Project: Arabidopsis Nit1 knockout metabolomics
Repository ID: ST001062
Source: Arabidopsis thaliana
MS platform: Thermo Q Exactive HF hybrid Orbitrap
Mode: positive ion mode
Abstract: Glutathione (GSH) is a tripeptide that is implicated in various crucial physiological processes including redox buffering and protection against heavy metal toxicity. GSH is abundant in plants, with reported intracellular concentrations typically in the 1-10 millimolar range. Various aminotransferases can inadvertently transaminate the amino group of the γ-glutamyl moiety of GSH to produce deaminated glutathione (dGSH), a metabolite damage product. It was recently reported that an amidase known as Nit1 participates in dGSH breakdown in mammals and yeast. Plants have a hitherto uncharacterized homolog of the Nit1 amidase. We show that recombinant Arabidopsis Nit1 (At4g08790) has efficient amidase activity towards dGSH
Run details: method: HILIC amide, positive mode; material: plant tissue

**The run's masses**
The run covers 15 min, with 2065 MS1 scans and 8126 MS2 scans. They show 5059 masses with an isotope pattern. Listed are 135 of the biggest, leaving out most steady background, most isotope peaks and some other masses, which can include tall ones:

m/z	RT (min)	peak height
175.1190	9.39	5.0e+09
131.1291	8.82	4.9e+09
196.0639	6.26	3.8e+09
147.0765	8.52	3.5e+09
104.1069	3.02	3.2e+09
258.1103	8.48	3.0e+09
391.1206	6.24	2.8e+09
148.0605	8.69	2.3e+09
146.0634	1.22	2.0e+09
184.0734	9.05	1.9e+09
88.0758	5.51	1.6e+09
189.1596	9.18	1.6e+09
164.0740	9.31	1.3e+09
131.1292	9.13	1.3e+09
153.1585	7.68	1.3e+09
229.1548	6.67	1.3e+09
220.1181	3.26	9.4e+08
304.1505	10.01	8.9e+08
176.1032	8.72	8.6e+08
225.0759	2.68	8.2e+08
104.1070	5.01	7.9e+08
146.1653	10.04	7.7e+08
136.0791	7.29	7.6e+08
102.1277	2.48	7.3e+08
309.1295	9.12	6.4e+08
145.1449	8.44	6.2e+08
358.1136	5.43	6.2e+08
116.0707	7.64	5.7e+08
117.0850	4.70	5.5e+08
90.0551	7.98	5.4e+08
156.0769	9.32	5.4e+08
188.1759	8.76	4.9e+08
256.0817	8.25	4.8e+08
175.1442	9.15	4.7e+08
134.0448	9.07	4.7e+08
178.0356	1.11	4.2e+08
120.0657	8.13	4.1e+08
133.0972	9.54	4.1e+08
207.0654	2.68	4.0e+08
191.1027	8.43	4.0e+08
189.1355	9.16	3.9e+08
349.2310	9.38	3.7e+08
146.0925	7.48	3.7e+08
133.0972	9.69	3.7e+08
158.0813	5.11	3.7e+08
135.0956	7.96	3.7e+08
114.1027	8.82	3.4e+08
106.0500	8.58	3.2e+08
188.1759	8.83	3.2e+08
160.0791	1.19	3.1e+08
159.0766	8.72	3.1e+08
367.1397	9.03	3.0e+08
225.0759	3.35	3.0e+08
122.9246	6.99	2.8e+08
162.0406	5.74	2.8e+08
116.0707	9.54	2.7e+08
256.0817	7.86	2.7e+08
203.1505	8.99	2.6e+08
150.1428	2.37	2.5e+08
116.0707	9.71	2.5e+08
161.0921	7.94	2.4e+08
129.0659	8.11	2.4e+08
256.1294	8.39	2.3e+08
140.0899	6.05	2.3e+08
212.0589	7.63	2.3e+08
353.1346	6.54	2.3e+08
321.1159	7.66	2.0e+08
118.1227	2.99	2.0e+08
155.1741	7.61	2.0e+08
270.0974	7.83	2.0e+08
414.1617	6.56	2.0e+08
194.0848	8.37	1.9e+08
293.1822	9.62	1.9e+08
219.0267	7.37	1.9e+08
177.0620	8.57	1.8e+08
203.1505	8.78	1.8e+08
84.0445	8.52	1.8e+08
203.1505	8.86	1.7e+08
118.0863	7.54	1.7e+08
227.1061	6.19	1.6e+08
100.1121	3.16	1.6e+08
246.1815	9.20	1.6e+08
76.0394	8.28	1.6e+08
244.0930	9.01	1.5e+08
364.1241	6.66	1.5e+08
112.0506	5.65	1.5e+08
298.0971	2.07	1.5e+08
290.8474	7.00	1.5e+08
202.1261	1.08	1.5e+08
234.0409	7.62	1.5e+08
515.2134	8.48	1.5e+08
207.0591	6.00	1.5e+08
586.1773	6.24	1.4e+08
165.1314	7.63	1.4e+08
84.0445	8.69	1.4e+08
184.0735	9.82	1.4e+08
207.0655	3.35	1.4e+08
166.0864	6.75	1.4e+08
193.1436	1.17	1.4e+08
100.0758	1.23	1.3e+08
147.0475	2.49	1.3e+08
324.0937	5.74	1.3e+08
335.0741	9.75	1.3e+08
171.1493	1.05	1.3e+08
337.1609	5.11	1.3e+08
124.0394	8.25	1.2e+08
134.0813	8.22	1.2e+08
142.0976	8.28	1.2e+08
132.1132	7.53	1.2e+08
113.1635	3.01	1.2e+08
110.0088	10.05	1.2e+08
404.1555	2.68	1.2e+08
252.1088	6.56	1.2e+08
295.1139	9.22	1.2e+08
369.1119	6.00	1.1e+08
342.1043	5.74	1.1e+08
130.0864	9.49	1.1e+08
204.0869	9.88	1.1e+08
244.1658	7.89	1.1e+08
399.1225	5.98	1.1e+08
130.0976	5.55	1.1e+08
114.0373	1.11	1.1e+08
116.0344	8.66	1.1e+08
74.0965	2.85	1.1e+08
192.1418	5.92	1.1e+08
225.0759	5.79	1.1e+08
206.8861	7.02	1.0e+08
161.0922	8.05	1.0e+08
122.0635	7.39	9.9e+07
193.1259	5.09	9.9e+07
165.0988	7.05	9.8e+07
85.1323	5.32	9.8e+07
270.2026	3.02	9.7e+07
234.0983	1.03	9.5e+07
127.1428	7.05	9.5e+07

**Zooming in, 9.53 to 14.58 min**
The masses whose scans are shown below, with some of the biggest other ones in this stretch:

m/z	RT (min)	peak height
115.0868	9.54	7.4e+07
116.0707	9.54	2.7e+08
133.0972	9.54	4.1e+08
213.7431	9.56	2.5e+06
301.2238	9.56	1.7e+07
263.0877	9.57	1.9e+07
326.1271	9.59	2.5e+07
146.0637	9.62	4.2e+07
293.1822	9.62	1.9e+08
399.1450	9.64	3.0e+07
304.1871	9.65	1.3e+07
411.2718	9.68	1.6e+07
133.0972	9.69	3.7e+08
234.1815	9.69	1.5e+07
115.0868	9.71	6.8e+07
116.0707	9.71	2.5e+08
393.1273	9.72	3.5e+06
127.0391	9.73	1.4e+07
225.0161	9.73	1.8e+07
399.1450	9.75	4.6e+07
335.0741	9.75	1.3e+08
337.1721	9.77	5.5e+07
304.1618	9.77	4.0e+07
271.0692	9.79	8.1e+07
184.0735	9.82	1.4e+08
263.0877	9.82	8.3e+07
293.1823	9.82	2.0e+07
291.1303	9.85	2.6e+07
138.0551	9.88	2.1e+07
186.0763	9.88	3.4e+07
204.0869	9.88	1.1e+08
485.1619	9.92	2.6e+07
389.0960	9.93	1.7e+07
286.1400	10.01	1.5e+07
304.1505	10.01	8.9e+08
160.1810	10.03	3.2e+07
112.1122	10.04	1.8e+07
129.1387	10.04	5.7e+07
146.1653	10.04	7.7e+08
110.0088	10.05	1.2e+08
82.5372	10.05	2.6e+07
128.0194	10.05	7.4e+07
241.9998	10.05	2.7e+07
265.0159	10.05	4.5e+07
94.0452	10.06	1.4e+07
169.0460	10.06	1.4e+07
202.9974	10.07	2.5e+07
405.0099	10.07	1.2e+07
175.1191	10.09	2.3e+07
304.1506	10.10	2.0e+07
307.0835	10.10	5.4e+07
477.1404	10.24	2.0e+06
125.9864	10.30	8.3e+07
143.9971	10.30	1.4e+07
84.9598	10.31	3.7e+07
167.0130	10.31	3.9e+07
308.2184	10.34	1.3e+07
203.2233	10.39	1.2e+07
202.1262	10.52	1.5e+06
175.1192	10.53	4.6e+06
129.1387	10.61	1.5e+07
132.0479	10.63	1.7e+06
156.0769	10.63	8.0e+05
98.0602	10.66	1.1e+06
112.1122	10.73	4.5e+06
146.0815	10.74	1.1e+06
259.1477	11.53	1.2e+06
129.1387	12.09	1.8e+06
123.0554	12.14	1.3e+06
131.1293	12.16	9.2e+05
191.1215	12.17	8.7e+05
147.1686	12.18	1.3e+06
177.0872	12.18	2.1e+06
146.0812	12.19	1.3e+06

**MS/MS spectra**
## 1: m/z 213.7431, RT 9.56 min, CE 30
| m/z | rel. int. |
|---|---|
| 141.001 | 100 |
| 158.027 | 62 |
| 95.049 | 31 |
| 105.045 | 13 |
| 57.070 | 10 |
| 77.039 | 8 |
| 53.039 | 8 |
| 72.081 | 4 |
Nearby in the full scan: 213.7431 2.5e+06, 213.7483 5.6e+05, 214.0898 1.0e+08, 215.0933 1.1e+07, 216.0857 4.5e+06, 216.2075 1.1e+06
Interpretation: Unknown. The spectrum may be mixed.

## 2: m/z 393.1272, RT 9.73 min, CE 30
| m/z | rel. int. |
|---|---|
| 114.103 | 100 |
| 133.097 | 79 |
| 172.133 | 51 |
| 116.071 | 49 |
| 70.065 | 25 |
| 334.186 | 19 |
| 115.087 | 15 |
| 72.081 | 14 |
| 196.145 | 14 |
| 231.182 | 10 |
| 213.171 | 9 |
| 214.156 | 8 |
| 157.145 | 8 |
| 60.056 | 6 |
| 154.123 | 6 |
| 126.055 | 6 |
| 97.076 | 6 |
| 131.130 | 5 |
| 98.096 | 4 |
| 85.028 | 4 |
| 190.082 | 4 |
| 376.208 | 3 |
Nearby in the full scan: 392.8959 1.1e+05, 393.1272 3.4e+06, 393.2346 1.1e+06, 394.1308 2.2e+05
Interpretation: By mass alone: 172.133 C9H18NO2+, 157.145 C7H17N4+, 154.123 C9H16NO+, 133.097 C5H13N2O2+, 126.055 C6H8NO2+, 116.071 C5H10NO2+, 115.087 C5H11N2O+, 114.103 C5H12N3+, 97.076 C5H9N2+, 72.081 C4H10N+, 70.065 C4H8N+. Often a marker: 70.065 (proline immonium); isomers are possible.

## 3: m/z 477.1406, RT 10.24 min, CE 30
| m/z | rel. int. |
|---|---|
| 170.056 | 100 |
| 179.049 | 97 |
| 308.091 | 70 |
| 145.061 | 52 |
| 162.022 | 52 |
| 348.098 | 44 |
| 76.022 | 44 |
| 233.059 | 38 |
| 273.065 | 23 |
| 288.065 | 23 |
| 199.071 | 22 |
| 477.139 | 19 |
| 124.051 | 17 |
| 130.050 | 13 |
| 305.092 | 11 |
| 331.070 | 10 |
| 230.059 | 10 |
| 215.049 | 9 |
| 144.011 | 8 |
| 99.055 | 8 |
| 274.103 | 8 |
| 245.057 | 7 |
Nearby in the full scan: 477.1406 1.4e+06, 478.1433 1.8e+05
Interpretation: Tentative formulas, best first: C16H25N6O9S+ 0.73. The first would be C16H24N6O9S as [M+H]+. Assuming C16H25N6O9S+: fragment formulas: 348.098 C11H18N5O6S+, 331.070 C11H15N4O6S+, 308.091 C10H18N3O6S+, 305.092 C10H17N4O5S+, 288.065 C10H14N3O5S+, 274.103 C10H16N3O6+, 273.065 C9H13N4O4S+, 230.059 C8H12N3O3S+, 199.071 C8H11N2O4+, 170.056 C6H8N3O3+, 162.022 C5H8NO3S+, 145.061 C5H9N2O3+, 144.011 C5H6NO2S+, 130.050 C5H8NO3+, 124.051 C5H6N3O+, 99.055 C4H7N2O+, 76.022 C2H6NS+. Neutral losses: C5H7NO3 to 348.098.

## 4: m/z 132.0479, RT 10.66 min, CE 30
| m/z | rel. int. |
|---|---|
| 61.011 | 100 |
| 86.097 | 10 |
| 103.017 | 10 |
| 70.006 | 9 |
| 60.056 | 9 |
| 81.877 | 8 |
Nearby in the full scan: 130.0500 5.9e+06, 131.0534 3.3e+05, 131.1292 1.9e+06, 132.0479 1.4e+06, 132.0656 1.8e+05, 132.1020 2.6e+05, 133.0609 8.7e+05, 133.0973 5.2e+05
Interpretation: Ion formula C5H10NOS+; adduct and structure open.
Annotated peaks: 61.011 C2H5S+ (C3H5NO lost)
Structure candidates, most likely first: Methionine, CSCCC(N)C(=O)O as [M+H-H2O]+, p=17%; N-(2-sulfanylethyl)prop-2-enamide, C=CC(=O)NCCS as [M+H]+, p=11%; other, p=72%

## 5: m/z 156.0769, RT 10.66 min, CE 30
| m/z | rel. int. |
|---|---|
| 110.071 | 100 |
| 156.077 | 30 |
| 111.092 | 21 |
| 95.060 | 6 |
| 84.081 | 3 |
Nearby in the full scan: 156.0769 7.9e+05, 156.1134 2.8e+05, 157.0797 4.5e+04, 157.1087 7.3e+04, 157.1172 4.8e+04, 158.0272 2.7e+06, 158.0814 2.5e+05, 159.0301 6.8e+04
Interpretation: C6H9N3O2, seen as [M+H]+; assigned to histidine, NC(Cc1c[nH]cn1)C(=O)O. Likely class: Carboxylic acids and derivatives.
Annotated peaks: 156.077 C6H10N3O2+ (precursor); 110.071 C5H8N3+ histidine immonium; 95.060 C5H7N2+ (CH3NO2 lost)
Structure candidates for C6H9N3O2 [M+H]+, most likely first: histidine, NC(Cc1c[nH]cn1)C(=O)O, p=91%; other, p=9%

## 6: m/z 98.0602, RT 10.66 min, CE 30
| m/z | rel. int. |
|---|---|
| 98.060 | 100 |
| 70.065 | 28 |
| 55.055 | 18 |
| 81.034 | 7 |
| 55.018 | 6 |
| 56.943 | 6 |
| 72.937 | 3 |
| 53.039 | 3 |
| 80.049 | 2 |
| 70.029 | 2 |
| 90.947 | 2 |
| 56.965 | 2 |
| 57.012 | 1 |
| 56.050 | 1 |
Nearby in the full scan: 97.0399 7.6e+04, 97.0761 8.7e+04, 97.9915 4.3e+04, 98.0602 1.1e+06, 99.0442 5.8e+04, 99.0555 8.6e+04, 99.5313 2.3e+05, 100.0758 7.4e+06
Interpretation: Ion formula C5H8NO+; adduct and structure open.
Annotated peaks: 98.060 C5H8NO+ (precursor); 81.034 C5H5O+ (NH3 lost); 80.049 C5H6N+ (H2O lost); 70.065 C4H8N+ (CO lost); 70.029 C3H4NO+ (C2H4 lost); 56.050 C3H6N+ (C2H2O lost); 55.055 C4H7+ (HNCO lost); 55.018 C3H3O+ (C2H5N lost); 53.039 C4H5+ (CH3NO lost)

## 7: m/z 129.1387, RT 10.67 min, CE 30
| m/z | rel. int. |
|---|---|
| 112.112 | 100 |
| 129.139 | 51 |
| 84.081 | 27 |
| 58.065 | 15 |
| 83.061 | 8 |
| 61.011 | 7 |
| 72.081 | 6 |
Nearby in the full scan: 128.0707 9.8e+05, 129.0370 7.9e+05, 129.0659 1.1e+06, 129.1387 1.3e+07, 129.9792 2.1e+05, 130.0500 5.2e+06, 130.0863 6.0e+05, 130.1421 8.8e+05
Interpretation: Ion formula C7H17N2+; adduct and structure open. May be an in-source fragment.
Annotated peaks: 129.139 C7H17N2+ (precursor); 112.112 C7H14N+ (NH3 lost); 84.081 C5H10N+ (C2H7N lost); 72.081 C4H10N+ (C3H7N lost); 58.065 C3H8N+ (C4H9N lost)

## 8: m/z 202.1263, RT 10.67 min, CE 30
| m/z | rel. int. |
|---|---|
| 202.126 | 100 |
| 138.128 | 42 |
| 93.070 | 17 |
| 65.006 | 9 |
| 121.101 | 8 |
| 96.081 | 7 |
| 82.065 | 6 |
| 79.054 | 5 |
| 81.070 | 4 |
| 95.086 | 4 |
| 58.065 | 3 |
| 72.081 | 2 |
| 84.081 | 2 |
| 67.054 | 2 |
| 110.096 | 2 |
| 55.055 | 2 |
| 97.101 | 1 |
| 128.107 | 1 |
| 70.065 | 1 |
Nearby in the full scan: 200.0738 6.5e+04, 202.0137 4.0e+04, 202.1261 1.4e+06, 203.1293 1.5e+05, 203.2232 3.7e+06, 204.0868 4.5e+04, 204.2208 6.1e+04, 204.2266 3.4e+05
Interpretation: Level 3: C10H19NOS | [M+H]+ | 9-methanesulfinylnonanenitrile or isomer | CS(=O)CCCCCCCCC#N.
Annotated peaks: 202.126 C10H20NOS+ (precursor); 138.128 C9H16N+ (CH4OS lost); 121.101 C9H13+; 96.081 C6H10N+; 95.086 C7H11+; 93.070 C7H9+; 82.065 C5H8N+; 81.070 C6H9+; 79.054 C6H7+

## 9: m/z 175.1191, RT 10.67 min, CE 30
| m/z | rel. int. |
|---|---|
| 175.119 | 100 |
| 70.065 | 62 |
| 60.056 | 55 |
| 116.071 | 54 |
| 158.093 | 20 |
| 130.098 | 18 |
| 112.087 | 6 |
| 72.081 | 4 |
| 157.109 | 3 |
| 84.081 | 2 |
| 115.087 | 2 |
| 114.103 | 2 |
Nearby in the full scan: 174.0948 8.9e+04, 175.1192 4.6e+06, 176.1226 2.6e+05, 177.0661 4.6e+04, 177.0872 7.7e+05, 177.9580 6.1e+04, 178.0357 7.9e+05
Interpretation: [M+H]+ of Arginine (C6H14N4O2); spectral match. NC(N)=NCCCC(N)C(=O)O.
Annotated peaks: 175.119 C6H15N4O2+ (precursor); 158.093 C6H12N3O2+ (NH3 lost); 157.109 C6H13N4O+ (H2O lost); 130.098 C5H12N3O+ (CH3NO lost); 116.071 C5H10NO2+ (piece *CCCC(N)C(=O)O); 115.087 C5H11N2O+ (CH4N2O lost); 114.103 C5H12N3+ (CH3NO2 lost); 112.087 C5H10N3+ (CH5NO2 lost); 72.081 C4H10N+; 70.065 C4H8N+

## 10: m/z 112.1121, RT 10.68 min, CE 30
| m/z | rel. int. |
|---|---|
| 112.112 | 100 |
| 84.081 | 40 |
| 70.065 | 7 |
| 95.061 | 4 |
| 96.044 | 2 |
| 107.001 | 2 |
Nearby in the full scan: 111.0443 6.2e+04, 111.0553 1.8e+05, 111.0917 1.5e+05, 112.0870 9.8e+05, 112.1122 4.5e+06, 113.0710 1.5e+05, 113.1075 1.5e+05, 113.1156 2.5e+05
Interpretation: Ion formula C7H14N+; adduct and structure open. May be an in-source fragment.
Annotated peaks: 112.112 C7H14N+ (precursor); 84.081 C5H10N+ (C2H4 lost); 70.065 C4H8N+ (C3H6 lost)

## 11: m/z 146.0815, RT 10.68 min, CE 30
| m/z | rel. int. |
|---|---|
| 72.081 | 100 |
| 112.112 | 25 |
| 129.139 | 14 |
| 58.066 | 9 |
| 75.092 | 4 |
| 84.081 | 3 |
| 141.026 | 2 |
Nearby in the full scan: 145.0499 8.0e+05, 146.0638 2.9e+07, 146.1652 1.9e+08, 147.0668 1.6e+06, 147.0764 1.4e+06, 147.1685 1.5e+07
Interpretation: Likely formula C6H11NO3 ([M+H]+, ion C6H12NO3+). Likely class: Carboxylic acids and derivatives.
Annotated peaks: 72.081 C4H10N+ (C2H2O3 lost); 58.066 C3H8N+ (C3H4O3 lost)

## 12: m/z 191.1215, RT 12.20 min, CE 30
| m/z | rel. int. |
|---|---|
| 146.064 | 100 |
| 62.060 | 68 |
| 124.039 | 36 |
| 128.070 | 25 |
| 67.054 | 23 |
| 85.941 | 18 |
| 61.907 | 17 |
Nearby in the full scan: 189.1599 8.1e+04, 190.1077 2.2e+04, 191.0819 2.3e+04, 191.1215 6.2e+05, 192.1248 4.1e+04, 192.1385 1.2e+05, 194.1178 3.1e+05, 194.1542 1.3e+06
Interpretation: Neutral losses: C2H7N to 146.064. By mass alone: 62.060 C2H8NO+.

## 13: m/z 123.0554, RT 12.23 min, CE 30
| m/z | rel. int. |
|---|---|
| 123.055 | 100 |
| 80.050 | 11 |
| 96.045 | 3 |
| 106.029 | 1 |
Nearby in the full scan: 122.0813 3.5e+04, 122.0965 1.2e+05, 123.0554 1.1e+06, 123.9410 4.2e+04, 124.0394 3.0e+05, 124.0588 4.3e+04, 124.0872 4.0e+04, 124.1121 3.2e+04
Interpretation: [M+H]+ of C6H6N2O, probably Nicotinamide, NC(=O)c1cccnc1.
Annotated peaks: 123.055 C6H7N2O+ (precursor); 106.029 C6H4NO+ (NH3 lost); 96.045 C5H6NO+ (HCN lost); 80.050 C5H6N+ (HNCO lost)
Structure candidates for C6H6N2O [M+H]+, most likely first: Nicotinamide, NC(=O)c1cccnc1, p=75%; other, p=25%

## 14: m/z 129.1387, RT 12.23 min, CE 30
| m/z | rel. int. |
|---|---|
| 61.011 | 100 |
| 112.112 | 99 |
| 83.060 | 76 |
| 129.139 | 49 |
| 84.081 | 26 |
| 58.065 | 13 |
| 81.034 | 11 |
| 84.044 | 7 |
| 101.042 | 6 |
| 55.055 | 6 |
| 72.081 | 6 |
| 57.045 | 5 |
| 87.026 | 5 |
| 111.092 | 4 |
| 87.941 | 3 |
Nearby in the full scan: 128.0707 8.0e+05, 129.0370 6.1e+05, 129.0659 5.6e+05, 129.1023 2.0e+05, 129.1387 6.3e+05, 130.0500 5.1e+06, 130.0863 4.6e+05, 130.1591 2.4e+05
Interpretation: Ion formula C7H17N2+; adduct and structure open. A better scan would help confirm this. The spectrum may be mixed.

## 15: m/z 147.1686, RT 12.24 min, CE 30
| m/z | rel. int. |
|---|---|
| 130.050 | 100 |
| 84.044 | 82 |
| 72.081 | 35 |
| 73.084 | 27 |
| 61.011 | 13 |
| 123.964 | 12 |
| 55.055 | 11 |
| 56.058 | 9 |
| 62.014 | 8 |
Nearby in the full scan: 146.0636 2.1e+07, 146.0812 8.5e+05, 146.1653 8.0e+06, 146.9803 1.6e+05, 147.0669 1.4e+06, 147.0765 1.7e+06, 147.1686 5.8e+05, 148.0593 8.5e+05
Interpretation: Ion formula C7H20N3+; adduct and structure open. What was isolated is the M+1 isotope of that ion. The spectrum may be mixed.

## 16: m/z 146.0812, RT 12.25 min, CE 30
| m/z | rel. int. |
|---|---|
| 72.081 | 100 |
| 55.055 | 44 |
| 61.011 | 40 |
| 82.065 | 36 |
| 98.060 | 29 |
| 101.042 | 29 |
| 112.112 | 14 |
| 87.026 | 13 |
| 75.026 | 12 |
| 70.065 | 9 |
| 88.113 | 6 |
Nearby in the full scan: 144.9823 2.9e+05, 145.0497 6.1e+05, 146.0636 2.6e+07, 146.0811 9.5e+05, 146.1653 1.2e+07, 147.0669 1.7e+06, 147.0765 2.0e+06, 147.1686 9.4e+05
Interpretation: Likely formula C6H11NO3 ([M+H]+, ion C6H12NO3+). The spectrum may be mixed.
Annotated peaks: 98.060 C5H8NO+ (CH4O2 lost); 82.065 C5H8N+ (CH2O2 + H2O lost); 72.081 C4H10N+ (C2H2O3 lost); 70.065 C4H8N+ (C2H4O3 lost); 55.055 C4H7+ (C2H5NO3 lost)
Structure candidates for C6H11NO3 [M+H]+, most likely first: 2-formamido-3-methylbutanoic acid, CC(C)C(NC=O)C(=O)O, p=7%; 3-amino-4-methyl-2-oxopentanoic acid, CC(C)C(N)C(=O)C(=O)O, p=5%; N-Isobutyrylglycine, CC(C)C(=O)NCC(=O)O, p=4%; other, p=84%

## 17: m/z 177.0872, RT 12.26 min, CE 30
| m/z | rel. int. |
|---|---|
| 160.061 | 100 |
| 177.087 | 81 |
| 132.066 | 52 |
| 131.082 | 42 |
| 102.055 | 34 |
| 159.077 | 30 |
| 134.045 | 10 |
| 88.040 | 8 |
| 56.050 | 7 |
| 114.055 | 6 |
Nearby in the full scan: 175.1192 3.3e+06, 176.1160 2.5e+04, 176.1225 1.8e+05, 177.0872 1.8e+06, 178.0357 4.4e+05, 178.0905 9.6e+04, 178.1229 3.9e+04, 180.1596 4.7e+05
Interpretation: [M+H]+ of C6H12N2O4, probably 2-[2-aminoethyl(carboxymethyl)amino]acetic acid, NCCN(CC(=O)O)CC(=O)O.
Annotated peaks: 177.087 C6H13N2O4+ (precursor); 160.061 C6H10NO4+ (NH3 lost); 159.077 C6H11N2O3+ (H2O lost); 134.045 C4H8NO4+ (C2H5N lost); 132.066 C5H10NO3+ (CH3NO lost); 131.082 C5H11N2O2+ (CH2O2 lost); 114.055 C5H8NO2+ (CH5NO2 lost); 102.055 C4H8NO2+ (C2H5NO2 lost); 88.040 C3H6NO2+ (C3H7NO2 lost); 56.050 C3H6N+
Structure candidates for C6H12N2O4 [M+H]+, most likely first: 2-[2-aminoethyl(carboxymethyl)amino]acetic acid, NCCN(CC(=O)O)CC(=O)O, p=71%; Ethylenediaminediacetic acid, O=C(O)CNCCNCC(=O)O, p=4%; other, p=25%

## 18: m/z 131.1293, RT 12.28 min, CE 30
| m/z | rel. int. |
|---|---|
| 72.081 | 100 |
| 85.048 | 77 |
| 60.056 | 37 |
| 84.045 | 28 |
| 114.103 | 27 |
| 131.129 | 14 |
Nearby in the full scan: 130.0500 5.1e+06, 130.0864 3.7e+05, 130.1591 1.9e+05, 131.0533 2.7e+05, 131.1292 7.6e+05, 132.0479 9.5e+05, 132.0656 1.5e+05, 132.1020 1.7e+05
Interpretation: [M+H]+ of C5H14N4; best candidate, uncertain: Agmatine, N=C(N)NCCCCN.
Annotated peaks: 131.129 C5H15N4+ (precursor); 114.103 C5H12N3+ (NH3 lost); 72.081 C4H10N+ (CH5N3 lost)
Structure candidates for C5H14N4 [M+H]+, most likely first: Agmatine, N=C(N)NCCCCN, p=69%; other, p=31%

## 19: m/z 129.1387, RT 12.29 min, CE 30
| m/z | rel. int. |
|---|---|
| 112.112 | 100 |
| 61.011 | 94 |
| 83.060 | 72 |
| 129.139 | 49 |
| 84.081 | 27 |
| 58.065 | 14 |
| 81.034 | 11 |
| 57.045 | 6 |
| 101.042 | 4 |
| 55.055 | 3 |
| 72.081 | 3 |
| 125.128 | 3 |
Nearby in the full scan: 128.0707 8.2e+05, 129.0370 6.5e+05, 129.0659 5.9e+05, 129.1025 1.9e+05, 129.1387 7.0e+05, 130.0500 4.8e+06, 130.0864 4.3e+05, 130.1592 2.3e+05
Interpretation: Ion formula C7H17N2+; adduct and structure open. A better scan would help confirm this. The spectrum may be mixed.

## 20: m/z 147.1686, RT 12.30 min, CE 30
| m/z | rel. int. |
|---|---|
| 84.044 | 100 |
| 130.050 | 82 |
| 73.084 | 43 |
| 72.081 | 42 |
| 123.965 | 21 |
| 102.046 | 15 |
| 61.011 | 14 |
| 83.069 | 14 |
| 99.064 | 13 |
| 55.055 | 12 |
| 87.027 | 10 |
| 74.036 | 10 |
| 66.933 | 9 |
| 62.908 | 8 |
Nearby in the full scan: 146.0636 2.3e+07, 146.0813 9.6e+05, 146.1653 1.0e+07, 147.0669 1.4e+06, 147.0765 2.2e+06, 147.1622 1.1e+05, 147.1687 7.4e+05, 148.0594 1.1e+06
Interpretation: Ion formula C7H20N3+; adduct and structure open. What was isolated is the M+1 isotope of that ion. The spectrum may be mixed.

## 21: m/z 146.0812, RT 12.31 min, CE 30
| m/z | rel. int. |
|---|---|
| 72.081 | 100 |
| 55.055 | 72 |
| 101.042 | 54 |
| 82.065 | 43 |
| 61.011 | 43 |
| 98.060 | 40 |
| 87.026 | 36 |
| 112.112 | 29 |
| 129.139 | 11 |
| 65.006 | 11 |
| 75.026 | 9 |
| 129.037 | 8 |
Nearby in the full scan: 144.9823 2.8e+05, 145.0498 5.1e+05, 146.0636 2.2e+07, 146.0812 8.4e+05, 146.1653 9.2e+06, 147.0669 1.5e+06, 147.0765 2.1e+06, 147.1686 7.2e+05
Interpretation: Tentatively N-Isobutyrylglycine, CC(C)C(=O)NCC(=O)O or a related isomer (C6H11NO3, [M+H]+). The spectrum may be mixed.
Annotated peaks: 98.060 C5H8NO+ (CH4O2 lost); 82.065 C5H8N+ (CH2O2 + H2O lost); 72.081 C4H10N+ (C2H2O3 lost); 55.055 C4H7+ (C2H5NO3 lost)
Structure candidates for C6H11NO3 [M+H]+, most likely first: N-Isobutyrylglycine, CC(C)C(=O)NCC(=O)O, p=26%; O=C(O)C1CCC(O)CN1, p=4%; other, p=70%

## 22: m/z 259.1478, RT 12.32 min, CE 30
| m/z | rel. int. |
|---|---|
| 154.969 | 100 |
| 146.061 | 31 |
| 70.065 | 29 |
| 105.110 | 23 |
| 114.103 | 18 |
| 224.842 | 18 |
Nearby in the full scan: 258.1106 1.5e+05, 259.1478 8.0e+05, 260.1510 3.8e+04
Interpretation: By mass alone: 70.065 C4H8N+. Often a marker: 70.065 (proline immonium); isomers are possible.

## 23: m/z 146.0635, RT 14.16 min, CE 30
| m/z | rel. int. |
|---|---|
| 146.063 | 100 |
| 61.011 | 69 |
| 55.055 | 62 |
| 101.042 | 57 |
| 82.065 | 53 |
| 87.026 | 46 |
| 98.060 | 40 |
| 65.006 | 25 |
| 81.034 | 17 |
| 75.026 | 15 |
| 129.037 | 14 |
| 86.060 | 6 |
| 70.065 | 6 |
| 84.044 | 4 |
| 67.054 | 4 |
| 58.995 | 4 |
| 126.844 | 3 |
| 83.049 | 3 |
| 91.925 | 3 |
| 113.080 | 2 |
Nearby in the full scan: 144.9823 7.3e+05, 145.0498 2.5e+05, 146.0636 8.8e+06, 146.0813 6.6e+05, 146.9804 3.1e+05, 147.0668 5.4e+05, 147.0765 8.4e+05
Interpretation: Ion formula C6H12NOS+; adduct and structure open.
Annotated peaks: 146.063 C6H12NOS+ (precursor); 129.037 C6H9OS+ (NH3 lost); 101.042 C5H9S+ (CH3NO lost); 98.060 C5H8NO+ (CH4S lost); 87.026 C4H7S+ (C2H5NO lost); 86.060 C4H8NO+ (C2H4S lost); 84.044 C4H6NO+ (C2H6S lost); 82.065 C5H8N+ (CH4OS lost); 81.034 C5H5O+; 75.026 C3H7S+ (C3H5NO lost); 70.065 C4H8N+ (C2H4OS lost); 67.054 C5H7+ (CH5NOS lost); 65.006 CH5OS+ (C5H7N lost); 61.011 C2H5S+ (C4H7NO lost); 58.995 C2H3S+ (C4H9NO lost); 55.055 C4H7+ (C2H5NOS lost)

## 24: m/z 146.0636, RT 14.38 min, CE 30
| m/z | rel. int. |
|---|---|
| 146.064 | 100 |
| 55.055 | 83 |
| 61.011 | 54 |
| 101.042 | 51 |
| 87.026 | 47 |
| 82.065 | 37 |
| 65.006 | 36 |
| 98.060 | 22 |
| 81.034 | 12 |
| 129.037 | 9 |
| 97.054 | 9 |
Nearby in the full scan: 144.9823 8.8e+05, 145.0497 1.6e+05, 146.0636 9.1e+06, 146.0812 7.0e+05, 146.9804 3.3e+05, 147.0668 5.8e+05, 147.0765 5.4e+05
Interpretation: Ion formula C6H12NOS+; adduct and structure open.
Annotated peaks: 146.064 C6H12NOS+ (precursor); 129.037 C6H9OS+ (NH3 lost); 101.042 C5H9S+ (CH3NO lost); 98.060 C5H8NO+ (CH4S lost); 87.026 C4H7S+ (C2H5NO lost); 82.065 C5H8N+ (CH4OS lost); 81.034 C5H5O+; 65.006 CH5OS+ (C5H7N lost); 61.011 C2H5S+ (C4H7NO lost); 55.055 C4H7+ (C2H5NOS lost)

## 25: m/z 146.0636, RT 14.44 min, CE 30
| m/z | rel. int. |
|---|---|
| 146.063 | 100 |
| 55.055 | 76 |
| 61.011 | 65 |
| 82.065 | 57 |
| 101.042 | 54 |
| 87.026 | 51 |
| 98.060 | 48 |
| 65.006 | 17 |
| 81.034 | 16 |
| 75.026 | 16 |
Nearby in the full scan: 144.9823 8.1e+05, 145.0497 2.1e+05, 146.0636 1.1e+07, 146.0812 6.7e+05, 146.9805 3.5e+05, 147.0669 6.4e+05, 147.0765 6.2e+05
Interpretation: Ion formula C6H12NOS+; adduct and structure open.
Annotated peaks: 146.063 C6H12NOS+ (precursor); 101.042 C5H9S+ (CH3NO lost); 98.060 C5H8NO+ (CH4S lost); 87.026 C4H7S+ (C2H5NO lost); 82.065 C5H8N+ (CH4OS lost); 81.034 C5H5O+; 75.026 C3H7S+ (C3H5NO lost); 65.006 CH5OS+ (C5H7N lost); 61.011 C2H5S+ (C4H7NO lost); 55.055 C4H7+ (C2H5NOS lost)

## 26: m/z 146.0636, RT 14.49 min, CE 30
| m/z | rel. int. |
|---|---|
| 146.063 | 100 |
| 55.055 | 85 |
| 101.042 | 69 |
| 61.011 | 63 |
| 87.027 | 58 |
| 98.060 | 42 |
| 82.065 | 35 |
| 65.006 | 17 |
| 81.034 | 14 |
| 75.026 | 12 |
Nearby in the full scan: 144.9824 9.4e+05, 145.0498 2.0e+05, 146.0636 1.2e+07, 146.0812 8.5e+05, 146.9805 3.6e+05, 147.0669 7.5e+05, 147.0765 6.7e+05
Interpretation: Ion formula C6H12NOS+; adduct and structure open.
Annotated peaks: 146.063 C6H12NOS+ (precursor); 101.042 C5H9S+ (CH3NO lost); 98.060 C5H8NO+ (CH4S lost); 87.027 C4H7S+ (C2H5NO lost); 82.065 C5H8N+ (CH4OS lost); 81.034 C5H5O+; 75.026 C3H7S+ (C3H5NO lost); 65.006 CH5OS+ (C5H7N lost); 61.011 C2H5S+ (C4H7NO lost); 55.055 C4H7+ (C2H5NOS lost)

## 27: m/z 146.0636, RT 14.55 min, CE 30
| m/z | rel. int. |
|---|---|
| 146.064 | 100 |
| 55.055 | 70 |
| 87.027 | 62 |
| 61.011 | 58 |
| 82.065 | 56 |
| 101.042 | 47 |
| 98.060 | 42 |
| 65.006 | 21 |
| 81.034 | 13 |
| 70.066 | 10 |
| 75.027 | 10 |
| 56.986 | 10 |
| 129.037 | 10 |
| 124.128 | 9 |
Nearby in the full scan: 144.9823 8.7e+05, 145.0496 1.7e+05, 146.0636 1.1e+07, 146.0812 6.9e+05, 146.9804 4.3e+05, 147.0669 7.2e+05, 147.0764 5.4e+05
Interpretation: Ion formula C6H12NOS+; adduct and structure open. Likely class: Sulfoxides.
Annotated peaks: 146.064 C6H12NOS+ (precursor); 129.037 C6H9OS+ (NH3 lost); 101.042 C5H9S+ (CH3NO lost); 98.060 C5H8NO+ (CH4S lost); 87.027 C4H7S+ (C2H5NO lost); 82.065 C5H8N+ (CH4OS lost); 81.034 C5H5O+; 75.027 C3H7S+ (C3H5NO lost); 70.066 C4H8N+ (C2H4OS lost); 65.006 CH5OS+ (C5H7N lost); 61.011 C2H5S+ (C4H7NO lost); 55.055 C4H7+ (C2H5NOS lost)

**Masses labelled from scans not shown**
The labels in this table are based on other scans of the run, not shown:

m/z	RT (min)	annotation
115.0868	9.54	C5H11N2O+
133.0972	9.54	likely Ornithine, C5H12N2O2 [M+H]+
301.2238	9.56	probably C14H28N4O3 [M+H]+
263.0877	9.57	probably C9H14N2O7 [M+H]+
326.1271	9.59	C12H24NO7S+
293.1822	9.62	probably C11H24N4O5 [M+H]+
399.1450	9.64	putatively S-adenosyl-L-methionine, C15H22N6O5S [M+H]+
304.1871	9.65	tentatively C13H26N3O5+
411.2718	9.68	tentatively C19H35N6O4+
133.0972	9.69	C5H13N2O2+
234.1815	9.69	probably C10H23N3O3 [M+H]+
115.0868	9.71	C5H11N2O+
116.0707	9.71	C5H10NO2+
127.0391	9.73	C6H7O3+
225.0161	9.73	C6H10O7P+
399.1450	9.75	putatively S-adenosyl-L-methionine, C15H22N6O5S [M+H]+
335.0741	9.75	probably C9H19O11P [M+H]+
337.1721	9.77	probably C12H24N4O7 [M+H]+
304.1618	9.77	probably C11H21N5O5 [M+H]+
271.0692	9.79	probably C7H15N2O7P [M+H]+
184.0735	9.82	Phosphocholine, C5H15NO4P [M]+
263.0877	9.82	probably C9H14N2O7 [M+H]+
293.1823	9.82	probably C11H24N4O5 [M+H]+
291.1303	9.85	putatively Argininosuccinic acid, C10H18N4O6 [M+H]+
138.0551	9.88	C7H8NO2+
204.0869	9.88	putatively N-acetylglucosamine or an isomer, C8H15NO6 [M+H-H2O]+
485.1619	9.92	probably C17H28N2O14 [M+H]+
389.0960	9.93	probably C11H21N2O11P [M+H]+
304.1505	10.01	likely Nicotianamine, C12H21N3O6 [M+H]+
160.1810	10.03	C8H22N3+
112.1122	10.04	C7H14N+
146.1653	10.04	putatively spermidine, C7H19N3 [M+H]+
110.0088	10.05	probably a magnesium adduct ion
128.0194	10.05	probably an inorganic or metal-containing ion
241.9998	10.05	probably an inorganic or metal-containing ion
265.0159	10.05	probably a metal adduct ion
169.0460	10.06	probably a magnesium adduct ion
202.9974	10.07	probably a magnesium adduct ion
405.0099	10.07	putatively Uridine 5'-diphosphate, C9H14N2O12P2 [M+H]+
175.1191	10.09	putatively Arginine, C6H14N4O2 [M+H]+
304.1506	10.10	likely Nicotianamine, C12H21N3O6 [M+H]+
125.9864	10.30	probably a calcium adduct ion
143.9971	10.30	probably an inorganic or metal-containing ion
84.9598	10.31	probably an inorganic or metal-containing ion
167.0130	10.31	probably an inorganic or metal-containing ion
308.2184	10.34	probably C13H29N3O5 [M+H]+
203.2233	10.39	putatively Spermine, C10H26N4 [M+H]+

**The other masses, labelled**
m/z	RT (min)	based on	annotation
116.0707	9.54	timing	probably [M+H-NH3]+ of the molecule that gives 133.0972 (likely Ornithine)
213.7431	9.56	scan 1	unassigned
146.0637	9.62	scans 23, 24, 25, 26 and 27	C6H12NOS+
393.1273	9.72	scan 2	unassigned
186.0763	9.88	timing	probably [M+H-2H2O]+ of the molecule that gives 204.0869 (putatively N-acetylglucosamine or an isomer)
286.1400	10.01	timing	probably [M+H-H2O]+ of the molecule that gives 304.1505 (likely Nicotianamine)
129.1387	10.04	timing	probably [M+H-NH3]+ of the molecule that gives 146.1653 (putatively spermidine)
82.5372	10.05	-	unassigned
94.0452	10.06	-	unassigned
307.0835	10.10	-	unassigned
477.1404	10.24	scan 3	unassigned
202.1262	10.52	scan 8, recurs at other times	tentatively 9-methanesulfinylnonanenitrile or an isomer, C10H19NOS [M+H]+ (perhaps background, or a peak's tail)
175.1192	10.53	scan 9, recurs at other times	putatively Arginine, C6H14N4O2 [M+H]+ (perhaps background, or a peak's tail)
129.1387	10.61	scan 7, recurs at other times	C7H17N2+ (perhaps background, or a peak's tail)
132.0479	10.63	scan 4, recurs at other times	C5H10NOS+ (perhaps background, or a peak's tail)
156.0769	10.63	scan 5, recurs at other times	histidine, C6H9N3O2 [M+H]+ (perhaps background, or a peak's tail)
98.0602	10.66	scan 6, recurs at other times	C5H8NO+ (perhaps background, or a peak's tail)
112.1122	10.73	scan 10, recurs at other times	C7H14N+ (perhaps background, or a peak's tail)
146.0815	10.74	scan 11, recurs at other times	probably C6H11NO3 [M+H]+ (perhaps background, or a peak's tail)
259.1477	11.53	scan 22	unassigned
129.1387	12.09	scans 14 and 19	probably C7H17N2+ (the spectrum may be mixed)
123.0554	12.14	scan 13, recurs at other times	likely Nicotinamide, C6H6N2O [M+H]+ (perhaps background, or a peak's tail)
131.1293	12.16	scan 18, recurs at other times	tentatively Agmatine, C5H14N4 [M+H]+ (perhaps background, or a peak's tail)
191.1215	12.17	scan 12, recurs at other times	unassigned (perhaps background, or a peak's tail)
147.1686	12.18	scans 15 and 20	perhaps an isotope peak of C7H20N3+
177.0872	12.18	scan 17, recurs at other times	likely 2-[2-aminoethyl(carboxymethyl)amino]acetic acid, C6H12N2O4 [M+H]+, usually a lab contaminant (perhaps background, or a peak's tail)
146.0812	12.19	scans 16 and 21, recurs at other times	tentatively N-Isobutyrylglycine or an isomer, C6H11NO3 [M+H]+ (the spectrum may be mixed) (perhaps background, or a peak's tail)

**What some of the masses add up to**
- At 9.54 min, 2 masses probably come from one molecule, likely Ornithine (C5H12N2O2): 133.0972 [M+H]+ and 116.0707 [M+H-NH3]+.
- At 9.88 min, 2 masses probably come from one molecule, putatively N-acetylglucosamine or an isomer (C8H15NO6): 204.0869 [M+H-H2O]+ and 186.0763 [M+H-2H2O]+.
- At 10.01 min, 2 masses probably come from one molecule, likely Nicotianamine (C12H21N3O6): 304.1505 [M+H]+ and 286.1400 [M+H-H2O]+.
- At 10.04 min, 2 masses probably come from one molecule, putatively spermidine (C7H19N3): 146.1653 [M+H]+ and 129.1387 [M+H-NH3]+.